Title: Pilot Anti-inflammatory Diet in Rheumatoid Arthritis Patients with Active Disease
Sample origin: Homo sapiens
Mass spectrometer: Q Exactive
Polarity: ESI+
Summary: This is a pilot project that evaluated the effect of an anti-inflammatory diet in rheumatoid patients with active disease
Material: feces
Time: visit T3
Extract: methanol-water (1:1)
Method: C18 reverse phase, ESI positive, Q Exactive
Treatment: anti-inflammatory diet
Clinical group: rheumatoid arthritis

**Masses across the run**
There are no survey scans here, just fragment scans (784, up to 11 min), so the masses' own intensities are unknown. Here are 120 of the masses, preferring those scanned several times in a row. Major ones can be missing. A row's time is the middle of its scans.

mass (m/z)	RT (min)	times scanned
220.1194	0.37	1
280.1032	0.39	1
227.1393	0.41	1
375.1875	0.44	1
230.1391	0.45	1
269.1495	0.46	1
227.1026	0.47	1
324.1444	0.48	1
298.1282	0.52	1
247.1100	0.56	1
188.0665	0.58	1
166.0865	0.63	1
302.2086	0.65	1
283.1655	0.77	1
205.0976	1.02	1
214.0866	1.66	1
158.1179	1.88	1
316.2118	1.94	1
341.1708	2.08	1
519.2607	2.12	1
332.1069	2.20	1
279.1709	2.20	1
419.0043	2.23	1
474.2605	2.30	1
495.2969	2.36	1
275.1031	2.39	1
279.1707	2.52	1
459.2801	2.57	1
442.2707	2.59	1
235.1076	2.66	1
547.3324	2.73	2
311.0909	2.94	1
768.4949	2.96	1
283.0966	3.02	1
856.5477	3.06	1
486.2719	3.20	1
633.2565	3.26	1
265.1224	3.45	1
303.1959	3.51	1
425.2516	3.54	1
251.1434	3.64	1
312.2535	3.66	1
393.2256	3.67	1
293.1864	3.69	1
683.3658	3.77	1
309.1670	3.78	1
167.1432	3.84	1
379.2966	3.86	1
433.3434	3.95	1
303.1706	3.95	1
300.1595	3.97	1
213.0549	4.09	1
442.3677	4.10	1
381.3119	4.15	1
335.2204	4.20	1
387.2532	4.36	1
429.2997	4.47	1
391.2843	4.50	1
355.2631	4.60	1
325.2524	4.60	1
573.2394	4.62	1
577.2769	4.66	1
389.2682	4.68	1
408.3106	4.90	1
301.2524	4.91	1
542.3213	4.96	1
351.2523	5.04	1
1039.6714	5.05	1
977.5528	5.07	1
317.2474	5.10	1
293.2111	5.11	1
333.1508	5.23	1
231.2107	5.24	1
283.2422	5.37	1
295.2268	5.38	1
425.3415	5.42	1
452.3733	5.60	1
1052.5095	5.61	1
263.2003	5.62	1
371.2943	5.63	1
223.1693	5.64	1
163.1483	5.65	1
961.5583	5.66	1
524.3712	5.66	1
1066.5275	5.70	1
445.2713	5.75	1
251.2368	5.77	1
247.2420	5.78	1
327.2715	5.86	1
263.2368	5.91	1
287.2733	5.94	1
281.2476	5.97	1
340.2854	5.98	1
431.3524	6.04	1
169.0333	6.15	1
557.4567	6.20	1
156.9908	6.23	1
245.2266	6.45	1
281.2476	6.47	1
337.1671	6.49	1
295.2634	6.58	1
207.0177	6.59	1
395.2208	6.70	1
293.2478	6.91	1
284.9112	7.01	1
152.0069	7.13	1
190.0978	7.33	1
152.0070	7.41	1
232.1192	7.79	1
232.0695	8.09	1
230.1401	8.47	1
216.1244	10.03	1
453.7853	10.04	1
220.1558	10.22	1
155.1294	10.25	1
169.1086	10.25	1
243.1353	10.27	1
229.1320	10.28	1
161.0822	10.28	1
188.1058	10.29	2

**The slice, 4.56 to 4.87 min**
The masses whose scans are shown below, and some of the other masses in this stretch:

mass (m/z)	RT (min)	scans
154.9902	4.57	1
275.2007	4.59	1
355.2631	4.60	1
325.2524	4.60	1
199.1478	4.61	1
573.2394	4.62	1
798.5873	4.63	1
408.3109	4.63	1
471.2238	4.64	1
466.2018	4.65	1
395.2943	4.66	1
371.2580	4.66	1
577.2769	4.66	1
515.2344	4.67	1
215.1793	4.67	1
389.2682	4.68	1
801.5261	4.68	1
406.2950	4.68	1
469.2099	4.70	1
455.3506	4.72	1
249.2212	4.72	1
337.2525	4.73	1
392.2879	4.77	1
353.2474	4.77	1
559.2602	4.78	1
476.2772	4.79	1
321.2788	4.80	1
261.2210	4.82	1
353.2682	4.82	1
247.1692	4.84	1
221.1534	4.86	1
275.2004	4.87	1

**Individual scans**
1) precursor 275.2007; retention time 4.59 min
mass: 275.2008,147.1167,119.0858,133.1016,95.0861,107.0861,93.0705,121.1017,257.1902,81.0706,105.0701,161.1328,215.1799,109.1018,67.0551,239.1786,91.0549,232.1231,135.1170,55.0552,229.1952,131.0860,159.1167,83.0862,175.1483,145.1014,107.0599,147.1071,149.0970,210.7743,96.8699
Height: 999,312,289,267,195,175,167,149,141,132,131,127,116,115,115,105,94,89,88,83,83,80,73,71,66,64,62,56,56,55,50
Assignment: Ion formula C18H27O2+; adduct and structure open. Likely class: Fatty Acyls.
Peak assignments: 55.0552 C4H7+; 67.0551 C5H7+; 81.0706 C6H9+; 83.0862 C6H11+; 91.0549 C7H7+; 93.0705 C7H9+; 95.0861 C7H11+; 105.0701 C8H9+; 107.0861 C8H11+; 109.1018 C8H13+; 119.0858 C9H11+; 121.1017 C9H13+; 131.0860 C10H11+; 133.1016 C10H13+; 135.1170 C10H15+; 145.1014 C11H13+; 147.1167 C11H15+; 149.0970 C10H13O+; 159.1167 C12H15+; 161.1328 C12H17+; 175.1483 C13H19+; 215.1799 C16H23+ loss of C2H4O2; 229.1952 C17H25+ loss of CH2O2; 257.1902 C18H25O+ loss of H2O; 275.2008 precursor

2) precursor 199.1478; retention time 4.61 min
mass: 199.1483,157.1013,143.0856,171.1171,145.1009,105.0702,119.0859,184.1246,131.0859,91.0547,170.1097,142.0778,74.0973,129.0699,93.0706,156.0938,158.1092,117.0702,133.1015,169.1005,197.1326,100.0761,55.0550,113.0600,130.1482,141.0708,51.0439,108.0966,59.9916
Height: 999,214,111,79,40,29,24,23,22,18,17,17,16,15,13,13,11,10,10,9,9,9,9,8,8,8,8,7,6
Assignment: Ion formula C15H19+; adduct and structure open. Possibly formed in the source.
Peak assignments: 91.0547 C7H7+; 93.0706 C7H9+; 105.0702 C8H9+ loss of C7H10; 117.0702 C9H9+ loss of C6H10; 119.0859 C9H11+ loss of C6H8; 129.0699 C10H9+ loss of C5H10; 131.0859 C10H11+ loss of C5H8; 133.1015 C10H13+ loss of C5H6; 143.0856 C11H11+ loss of C4H8; 145.1009 C11H13+ loss of C4H6; 157.1013 C12H13+ loss of C3H6; 171.1171 C13H15+ loss of C2H4; 184.1246 C14H16+•; 199.1483 precursor

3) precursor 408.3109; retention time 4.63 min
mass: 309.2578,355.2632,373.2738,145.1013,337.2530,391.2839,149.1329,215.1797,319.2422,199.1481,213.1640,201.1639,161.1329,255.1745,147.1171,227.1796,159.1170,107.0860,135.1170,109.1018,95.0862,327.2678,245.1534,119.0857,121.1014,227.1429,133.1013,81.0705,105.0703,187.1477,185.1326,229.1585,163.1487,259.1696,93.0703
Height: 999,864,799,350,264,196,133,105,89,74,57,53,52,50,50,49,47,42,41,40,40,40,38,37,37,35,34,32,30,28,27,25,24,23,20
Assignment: Formula C24H38O4, ion [M+NH4]+. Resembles 12-Ketolithocholic acid (CC(CCC(=O)O)C1CCC2C3CCC4CC(O)CCC4(C)C3CC(=O)C12C) but not peak for peak; possibly an isomer. Compound class: Lipids and lipid-like molecules / Steroids and steroid derivatives.
Peak assignments: 81.0705 C6H9+; 93.0703 C7H9+; 95.0862 C7H11+; 105.0703 C8H9+; 107.0860 C8H11+; 109.1018 C8H13+; 119.0857 C9H11+; 121.1014 C9H13+; 133.1013 C10H13+; 135.1170 C10H15+; 145.1013 C11H13+; 147.1171 C11H15+; 149.1329 C11H17+; 159.1170 C12H15+; 161.1329 C12H17+; 163.1487 C12H19+; 185.1326 C14H17+; 187.1477 C14H19+; 199.1481 C15H19+; 201.1639 C15H21+; 213.1640 C16H21+; 215.1797 C16H23+; 309.2578 C23H33+; 337.2530 C24H33O+; 355.2632 C24H35O2+ loss of 2 H2O + NH3; 373.2738 C24H37O3+ loss of H2O + NH3; 391.2839 C24H39O4+ loss of NH3

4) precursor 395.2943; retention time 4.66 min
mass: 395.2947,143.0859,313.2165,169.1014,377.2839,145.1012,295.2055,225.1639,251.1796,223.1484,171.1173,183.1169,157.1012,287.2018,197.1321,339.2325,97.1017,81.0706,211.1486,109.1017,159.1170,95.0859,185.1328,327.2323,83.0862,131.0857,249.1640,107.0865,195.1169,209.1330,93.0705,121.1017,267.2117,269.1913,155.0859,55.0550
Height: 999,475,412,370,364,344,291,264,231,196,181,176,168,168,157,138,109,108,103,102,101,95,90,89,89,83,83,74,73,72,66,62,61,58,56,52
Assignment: Ion formula C27H39O2+; adduct and structure open. Likely class: Steroids and steroid derivatives.
Peak assignments: 55.0550 C4H7+; 81.0706 C6H9+; 83.0862 C6H11+; 93.0705 C7H9+; 95.0859 C7H11+; 97.1017 C7H13+; 107.0865 C8H11+; 109.1017 C8H13+; 121.1017 C9H13+; 131.0857 C10H11+; 143.0859 C11H11+; 145.1012 C11H13+; 155.0859 C12H11+; 157.1012 C12H13+; 159.1170 C12H15+; 169.1014 C13H13+; 171.1173 C13H15+; 183.1169 C14H15+; 185.1328 C14H17+; 195.1169 C15H15+; 197.1321 C15H17+; 209.1330 C16H17+; 211.1486 C16H19+; 223.1484 C17H19+; 225.1639 C17H21+; 249.1640 C19H21+; 251.1796 C19H23+; 267.2117 C20H27+; 269.1913 C19H25O+; 287.2018 C19H27O2+; 295.2055 C21H27O+; 313.2165 C21H29O2+ loss of C6H10; 327.2323 C22H31O2+ loss of C5H8; 339.2325 C23H31O2+ loss of C4H8; 377.2839 C27H37O+ loss of H2O; 395.2947 precursor

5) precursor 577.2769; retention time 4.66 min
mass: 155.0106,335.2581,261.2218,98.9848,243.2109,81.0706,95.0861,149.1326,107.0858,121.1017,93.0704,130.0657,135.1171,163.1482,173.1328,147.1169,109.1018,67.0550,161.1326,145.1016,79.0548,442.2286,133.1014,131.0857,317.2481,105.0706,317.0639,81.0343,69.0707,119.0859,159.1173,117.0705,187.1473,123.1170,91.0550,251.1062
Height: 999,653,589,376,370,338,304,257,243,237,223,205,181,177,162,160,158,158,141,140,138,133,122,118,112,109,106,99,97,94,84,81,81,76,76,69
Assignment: Ion formula probably C27H46O11P+.
Peak assignments: 67.0550 C5H7+; 69.0707 C5H9+; 79.0548 C6H7+; 81.0343 C5H5O+; 81.0706 C6H9+; 91.0550 C7H7+; 93.0704 C7H9+; 95.0861 C7H11+; 98.9848 H4O4P+; 105.0706 C8H9+; 107.0858 C8H11+; 109.1018 C8H13+; 117.0705 C9H9+; 119.0859 C9H11+; 121.1017 C9H13+; 123.1170 C9H15+; 131.0857 C10H11+; 133.1014 C10H13+; 135.1171 C10H15+; 145.1016 C11H13+; 147.1169 C11H15+; 149.1326 C11H17+; 155.0106 C3H8O5P+; 159.1173 C12H15+; 161.1326 C12H17+; 163.1482 C12H19+; 173.1328 C13H17+; 243.2109 C18H27+; 261.2218 C18H29O+; 317.0639 C9H18O10P+; 317.2481 C21H33O2+; 335.2581 C21H35O3+; 442.2286 C26H35O4P+•

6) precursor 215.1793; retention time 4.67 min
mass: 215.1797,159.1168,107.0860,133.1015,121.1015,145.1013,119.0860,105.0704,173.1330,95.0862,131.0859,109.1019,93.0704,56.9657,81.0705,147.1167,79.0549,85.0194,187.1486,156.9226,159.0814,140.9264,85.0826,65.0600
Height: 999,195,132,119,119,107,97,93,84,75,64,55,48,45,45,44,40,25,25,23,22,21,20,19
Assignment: Ion formula C16H23+; adduct and structure open.
Peak assignments: 79.0549 C6H7+; 81.0705 C6H9+; 93.0704 C7H9+; 95.0862 C7H11+; 105.0704 C8H9+; 107.0860 C8H11+; 109.1019 C8H13+; 119.0860 C9H11+ loss of C7H12; 121.1015 C9H13+ loss of C7H10; 131.0859 C10H11+ loss of C6H12; 133.1015 C10H13+ loss of C6H10; 145.1013 C11H13+ loss of C5H10; 147.1167 C11H15+ loss of C5H8; 159.1168 C12H15+ loss of C4H8; 173.1330 C13H17+ loss of C3H6; 187.1486 C14H19+ loss of C2H4; 215.1797 precursor

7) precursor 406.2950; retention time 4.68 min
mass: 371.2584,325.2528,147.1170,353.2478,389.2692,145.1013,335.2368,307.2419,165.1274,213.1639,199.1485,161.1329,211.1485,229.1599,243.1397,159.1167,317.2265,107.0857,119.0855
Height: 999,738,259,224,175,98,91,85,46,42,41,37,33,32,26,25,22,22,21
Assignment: Ion formula C24H40NO4+; adduct and structure open. Likely class: Steroids and steroid derivatives.
Peak assignments: 145.1013 C11H13+; 147.1170 C11H15+; 165.1274 C11H17O+; 199.1485 C15H19+; 213.1639 C16H21+; 307.2419 C23H31+; 325.2528 C23H33O+; 335.2368 C24H31O+; 353.2478 C24H33O2+ loss of 2 H2O + NH3; 371.2584 C24H35O3+ loss of H2O + NH3; 389.2692 C24H37O4+ loss of NH3

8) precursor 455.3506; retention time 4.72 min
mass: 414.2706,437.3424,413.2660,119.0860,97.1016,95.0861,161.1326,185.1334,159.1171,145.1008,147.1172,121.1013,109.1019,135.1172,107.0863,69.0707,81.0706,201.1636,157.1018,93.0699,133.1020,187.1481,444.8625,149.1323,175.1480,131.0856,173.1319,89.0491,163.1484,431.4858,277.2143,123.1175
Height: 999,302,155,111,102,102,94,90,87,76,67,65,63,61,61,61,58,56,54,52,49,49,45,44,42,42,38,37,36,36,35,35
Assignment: Ion formula probably C30H47O3+.

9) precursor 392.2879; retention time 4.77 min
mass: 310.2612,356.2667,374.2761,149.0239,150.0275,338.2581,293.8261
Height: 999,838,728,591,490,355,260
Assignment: Ion formula C24H39O4+; adduct and structure open. The selected precursor is its M+1 isotope peak.

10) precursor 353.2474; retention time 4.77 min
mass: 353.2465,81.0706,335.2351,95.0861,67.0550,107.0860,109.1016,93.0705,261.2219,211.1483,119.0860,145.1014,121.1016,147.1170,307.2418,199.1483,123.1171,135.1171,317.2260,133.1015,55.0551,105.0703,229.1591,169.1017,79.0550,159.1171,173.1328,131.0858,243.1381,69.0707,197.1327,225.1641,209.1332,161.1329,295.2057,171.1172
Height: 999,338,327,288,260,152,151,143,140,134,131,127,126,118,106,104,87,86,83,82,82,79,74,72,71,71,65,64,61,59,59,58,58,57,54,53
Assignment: Ion formula probably C24H33O2+.
Peak assignments: 55.0551 C4H7+; 67.0550 C5H7+; 69.0707 C5H9+; 79.0550 C6H7+; 81.0706 C6H9+; 93.0705 C7H9+; 95.0861 C7H11+; 105.0703 C8H9+; 107.0860 C8H11+; 109.1016 C8H13+; 119.0860 C9H11+; 121.1016 C9H13+; 123.1171 C9H15+; 131.0858 C10H11+; 133.1015 C10H13+; 135.1171 C10H15+; 145.1014 C11H13+; 147.1170 C11H15+; 159.1171 C12H15+; 161.1329 C12H17+; 169.1017 C13H13+; 171.1172 C13H15+; 173.1328 C13H17+; 197.1327 C15H17+; 199.1483 C15H19+; 209.1332 C16H17+; 211.1483 C16H19+; 225.1641 C17H21+; 229.1591 C16H21O+; 243.1381 C16H19O2+; 261.2219 C18H29O+ loss of C6H4O; 295.2057 C21H27O+ loss of C3H6O; 307.2418 C23H31+ loss of CH2O2; 317.2260 C24H29+ loss of 2 H2O; 353.2465 precursor

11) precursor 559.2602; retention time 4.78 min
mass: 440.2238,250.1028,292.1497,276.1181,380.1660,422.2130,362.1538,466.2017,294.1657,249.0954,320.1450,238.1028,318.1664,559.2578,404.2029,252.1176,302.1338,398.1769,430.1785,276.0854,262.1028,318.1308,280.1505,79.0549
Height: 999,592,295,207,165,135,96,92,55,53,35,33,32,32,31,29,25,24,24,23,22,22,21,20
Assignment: C33H36FN2O5+; most likely C33H35FN2O5 as [M+H]+. No structure assigned. Likely class: Pyrroles.
Peak assignments: 250.1028 C17H13FN+; 276.1181 C19H15FN+; 292.1497 C20H19FN+; 294.1657 C20H21FN+; 559.2578 precursor

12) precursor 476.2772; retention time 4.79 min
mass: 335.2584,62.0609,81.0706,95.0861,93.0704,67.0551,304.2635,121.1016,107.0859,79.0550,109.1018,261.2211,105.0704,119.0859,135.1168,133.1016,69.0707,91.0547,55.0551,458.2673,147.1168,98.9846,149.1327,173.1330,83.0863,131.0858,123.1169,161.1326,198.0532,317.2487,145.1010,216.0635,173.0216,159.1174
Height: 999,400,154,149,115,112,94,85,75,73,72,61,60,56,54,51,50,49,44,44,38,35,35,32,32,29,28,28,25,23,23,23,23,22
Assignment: Level 3: LPE 18:3 | C23H42NO7P | [M+H]+.
Peak assignments: 55.0551 C4H7+; 62.0609 C2H8NO+; 67.0551 C5H7+; 69.0707 C5H9+; 79.0550 C6H7+; 81.0706 C6H9+; 91.0547 C7H7+; 93.0704 C7H9+; 95.0861 C7H11+; 105.0704 C8H9+; 107.0859 C8H11+; 109.1018 C8H13+; 119.0859 C9H11+; 121.1016 C9H13+; 133.1016 C10H13+; 135.1168 C10H15+; 261.2211 C18H29O+; 304.2635 C20H34NO+; 335.2584 C21H35O3+; 458.2673 C23H41NO6P+ loss of H2O

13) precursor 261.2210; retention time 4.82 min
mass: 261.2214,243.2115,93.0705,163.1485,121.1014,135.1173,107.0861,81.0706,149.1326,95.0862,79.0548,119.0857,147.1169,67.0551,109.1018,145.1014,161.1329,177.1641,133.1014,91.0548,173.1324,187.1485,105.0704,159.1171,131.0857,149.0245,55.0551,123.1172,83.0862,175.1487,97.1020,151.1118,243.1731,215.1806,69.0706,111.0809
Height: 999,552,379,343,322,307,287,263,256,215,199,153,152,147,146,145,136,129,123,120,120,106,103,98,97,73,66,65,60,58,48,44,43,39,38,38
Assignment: Ion formula C18H29O+; adduct and structure open.
Peak assignments: 55.0551 C4H7+; 67.0551 C5H7+; 69.0706 C5H9+; 79.0548 C6H7+; 81.0706 C6H9+; 83.0862 C6H11+; 91.0548 C7H7+; 93.0705 C7H9+; 95.0862 C7H11+; 97.1020 C7H13+; 105.0704 C8H9+; 107.0861 C8H11+; 109.1018 C8H13+; 111.0809 C7H11O+; 119.0857 C9H11+; 121.1014 C9H13+; 123.1172 C9H15+; 131.0857 C10H11+; 133.1014 C10H13+; 135.1173 C10H15+; 145.1014 C11H13+; 147.1169 C11H15+; 149.1326 C11H17+; 151.1118 C10H15O+; 159.1171 C12H15+; 161.1329 C12H17+; 163.1485 C12H19+ loss of C6H10O; 173.1324 C13H17+ loss of C5H12O; 175.1487 C13H19+ loss of C5H10O; 177.1641 C13H21+ loss of C5H8O; 187.1485 C14H19+ loss of C4H10O; 215.1806 C16H23+ loss of C2H6O; 243.2115 C18H27+ loss of H2O; 261.2214 precursor

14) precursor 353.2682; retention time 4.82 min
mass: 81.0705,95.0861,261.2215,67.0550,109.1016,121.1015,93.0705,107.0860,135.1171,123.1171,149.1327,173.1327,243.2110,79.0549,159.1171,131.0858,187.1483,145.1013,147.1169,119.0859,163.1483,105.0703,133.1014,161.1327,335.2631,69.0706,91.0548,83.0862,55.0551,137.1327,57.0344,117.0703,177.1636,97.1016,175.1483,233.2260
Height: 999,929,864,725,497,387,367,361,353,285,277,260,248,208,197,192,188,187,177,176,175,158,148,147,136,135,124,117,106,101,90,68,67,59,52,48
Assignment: Lipid MG 18:3 (C21H36O4, [M+H]+); chains and positions are not fixed.
Peak assignments: 55.0551 C4H7+; 57.0344 C3H5O+; 67.0550 C5H7+; 69.0706 C5H9+; 79.0549 C6H7+; 81.0705 C6H9+; 83.0862 C6H11+; 91.0548 C7H7+; 93.0705 C7H9+; 95.0861 C7H11+; 97.1016 C7H13+; 105.0703 C8H9+; 107.0860 C8H11+; 109.1016 C8H13+; 117.0703 C9H9+; 119.0859 C9H11+; 121.1015 C9H13+; 123.1171 C9H15+; 131.0858 C10H11+; 133.1014 C10H13+; 135.1171 C10H15+; 137.1327 C10H17+; 145.1013 C11H13+; 147.1169 C11H15+; 149.1327 C11H17+; 159.1171 C12H15+; 161.1327 C12H17+; 163.1483 C12H19+; 173.1327 C13H17+; 175.1483 C13H19+; 177.1636 C13H21+; 187.1483 C14H19+; 233.2260 C17H29+; 243.2110 C18H27+; 261.2215 C18H29O+ loss of C3H8O3

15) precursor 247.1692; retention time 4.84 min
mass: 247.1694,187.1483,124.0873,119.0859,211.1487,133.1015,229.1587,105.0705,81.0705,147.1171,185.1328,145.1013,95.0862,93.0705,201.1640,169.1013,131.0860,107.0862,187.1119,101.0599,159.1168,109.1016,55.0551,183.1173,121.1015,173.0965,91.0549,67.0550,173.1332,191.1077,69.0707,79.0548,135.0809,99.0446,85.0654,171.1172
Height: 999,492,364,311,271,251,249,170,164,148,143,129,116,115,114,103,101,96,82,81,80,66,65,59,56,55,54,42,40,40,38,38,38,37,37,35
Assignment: Ion formula C16H23O2+; adduct and structure open. Possibly formed in the source.
Peak assignments: 55.0551 C4H7+; 67.0550 C5H7+; 69.0707 C5H9+; 79.0548 C6H7+; 81.0705 C6H9+; 85.0654 C5H9O+; 91.0549 C7H7+; 93.0705 C7H9+; 95.0862 C7H11+; 99.0446 C5H7O2+; 101.0599 C5H9O2+; 105.0705 C8H9+; 107.0862 C8H11+; 109.1016 C8H13+; 119.0859 C9H11+; 121.1015 C9H13+; 131.0860 C10H11+; 133.1015 C10H13+; 135.0809 C9H11O+; 145.1013 C11H13+; 147.1171 C11H15+; 159.1168 C12H15+ loss of C4H8O2; 169.1013 C13H13+; 171.1172 C13H15+ loss of C3H8O2; 173.0965 C12H13O+ loss of C4H10O; 173.1332 C13H17+ loss of C3H6O2; 183.1173 C14H15+; 185.1328 C14H17+ loss of C2H6O2; 187.1119 C13H15O+ loss of C3H8O; 187.1483 C14H19+ loss of C2H4O2; 191.1077 C12H15O2+ loss of C4H8; 201.1640 C15H21+ loss of CH2O2; 211.1487 C16H19+ loss of 2 H2O; 229.1587 C16H21O+ loss of H2O; 247.1694 precursor

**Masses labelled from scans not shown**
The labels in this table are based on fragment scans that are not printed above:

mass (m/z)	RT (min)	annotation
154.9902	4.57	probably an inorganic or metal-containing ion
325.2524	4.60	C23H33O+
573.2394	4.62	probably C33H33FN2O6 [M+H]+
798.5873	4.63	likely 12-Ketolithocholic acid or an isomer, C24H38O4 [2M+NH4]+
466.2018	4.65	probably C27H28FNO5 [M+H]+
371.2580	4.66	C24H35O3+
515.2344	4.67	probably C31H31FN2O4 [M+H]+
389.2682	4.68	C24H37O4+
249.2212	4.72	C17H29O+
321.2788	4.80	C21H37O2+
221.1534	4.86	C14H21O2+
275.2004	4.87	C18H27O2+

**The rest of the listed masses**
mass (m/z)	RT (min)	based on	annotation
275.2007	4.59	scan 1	C18H27O2+
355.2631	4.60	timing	probably [M+H-2H2O]+ of the molecule that gives 798.5873 (likely 12-Ketolithocholic acid or an isomer)
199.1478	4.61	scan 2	C15H19+
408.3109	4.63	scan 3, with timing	probably [M+NH4]+ of the molecule that gives 798.5873 (likely 12-Ketolithocholic acid or an isomer)
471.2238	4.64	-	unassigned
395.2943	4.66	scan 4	C27H39O2+
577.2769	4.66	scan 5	tentatively C27H46O11P+
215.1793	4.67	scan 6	C16H23+
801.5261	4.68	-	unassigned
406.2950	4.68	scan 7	C24H40NO4+
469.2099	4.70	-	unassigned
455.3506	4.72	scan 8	tentatively C30H47O3+
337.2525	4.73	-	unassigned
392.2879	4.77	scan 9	perhaps an isotope peak of C24H39O4+
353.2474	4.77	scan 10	tentatively C24H33O2+
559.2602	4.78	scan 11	probably C33H35FN2O5 [M+H]+
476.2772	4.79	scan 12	LPE 18:3, C23H42NO7P [M+H]+
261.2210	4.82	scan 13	C18H29O+
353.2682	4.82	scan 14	MG 18:3, C21H36O4 [M+H]+
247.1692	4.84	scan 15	C16H23O2+

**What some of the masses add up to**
- At 4.63 min, 3 masses probably come from one molecule, likely 12-Ketolithocholic acid or an isomer (C24H38O4): 798.5873 [2M+NH4]+, 408.3109 [M+NH4]+ and 355.2631 [M+H-2H2O]+.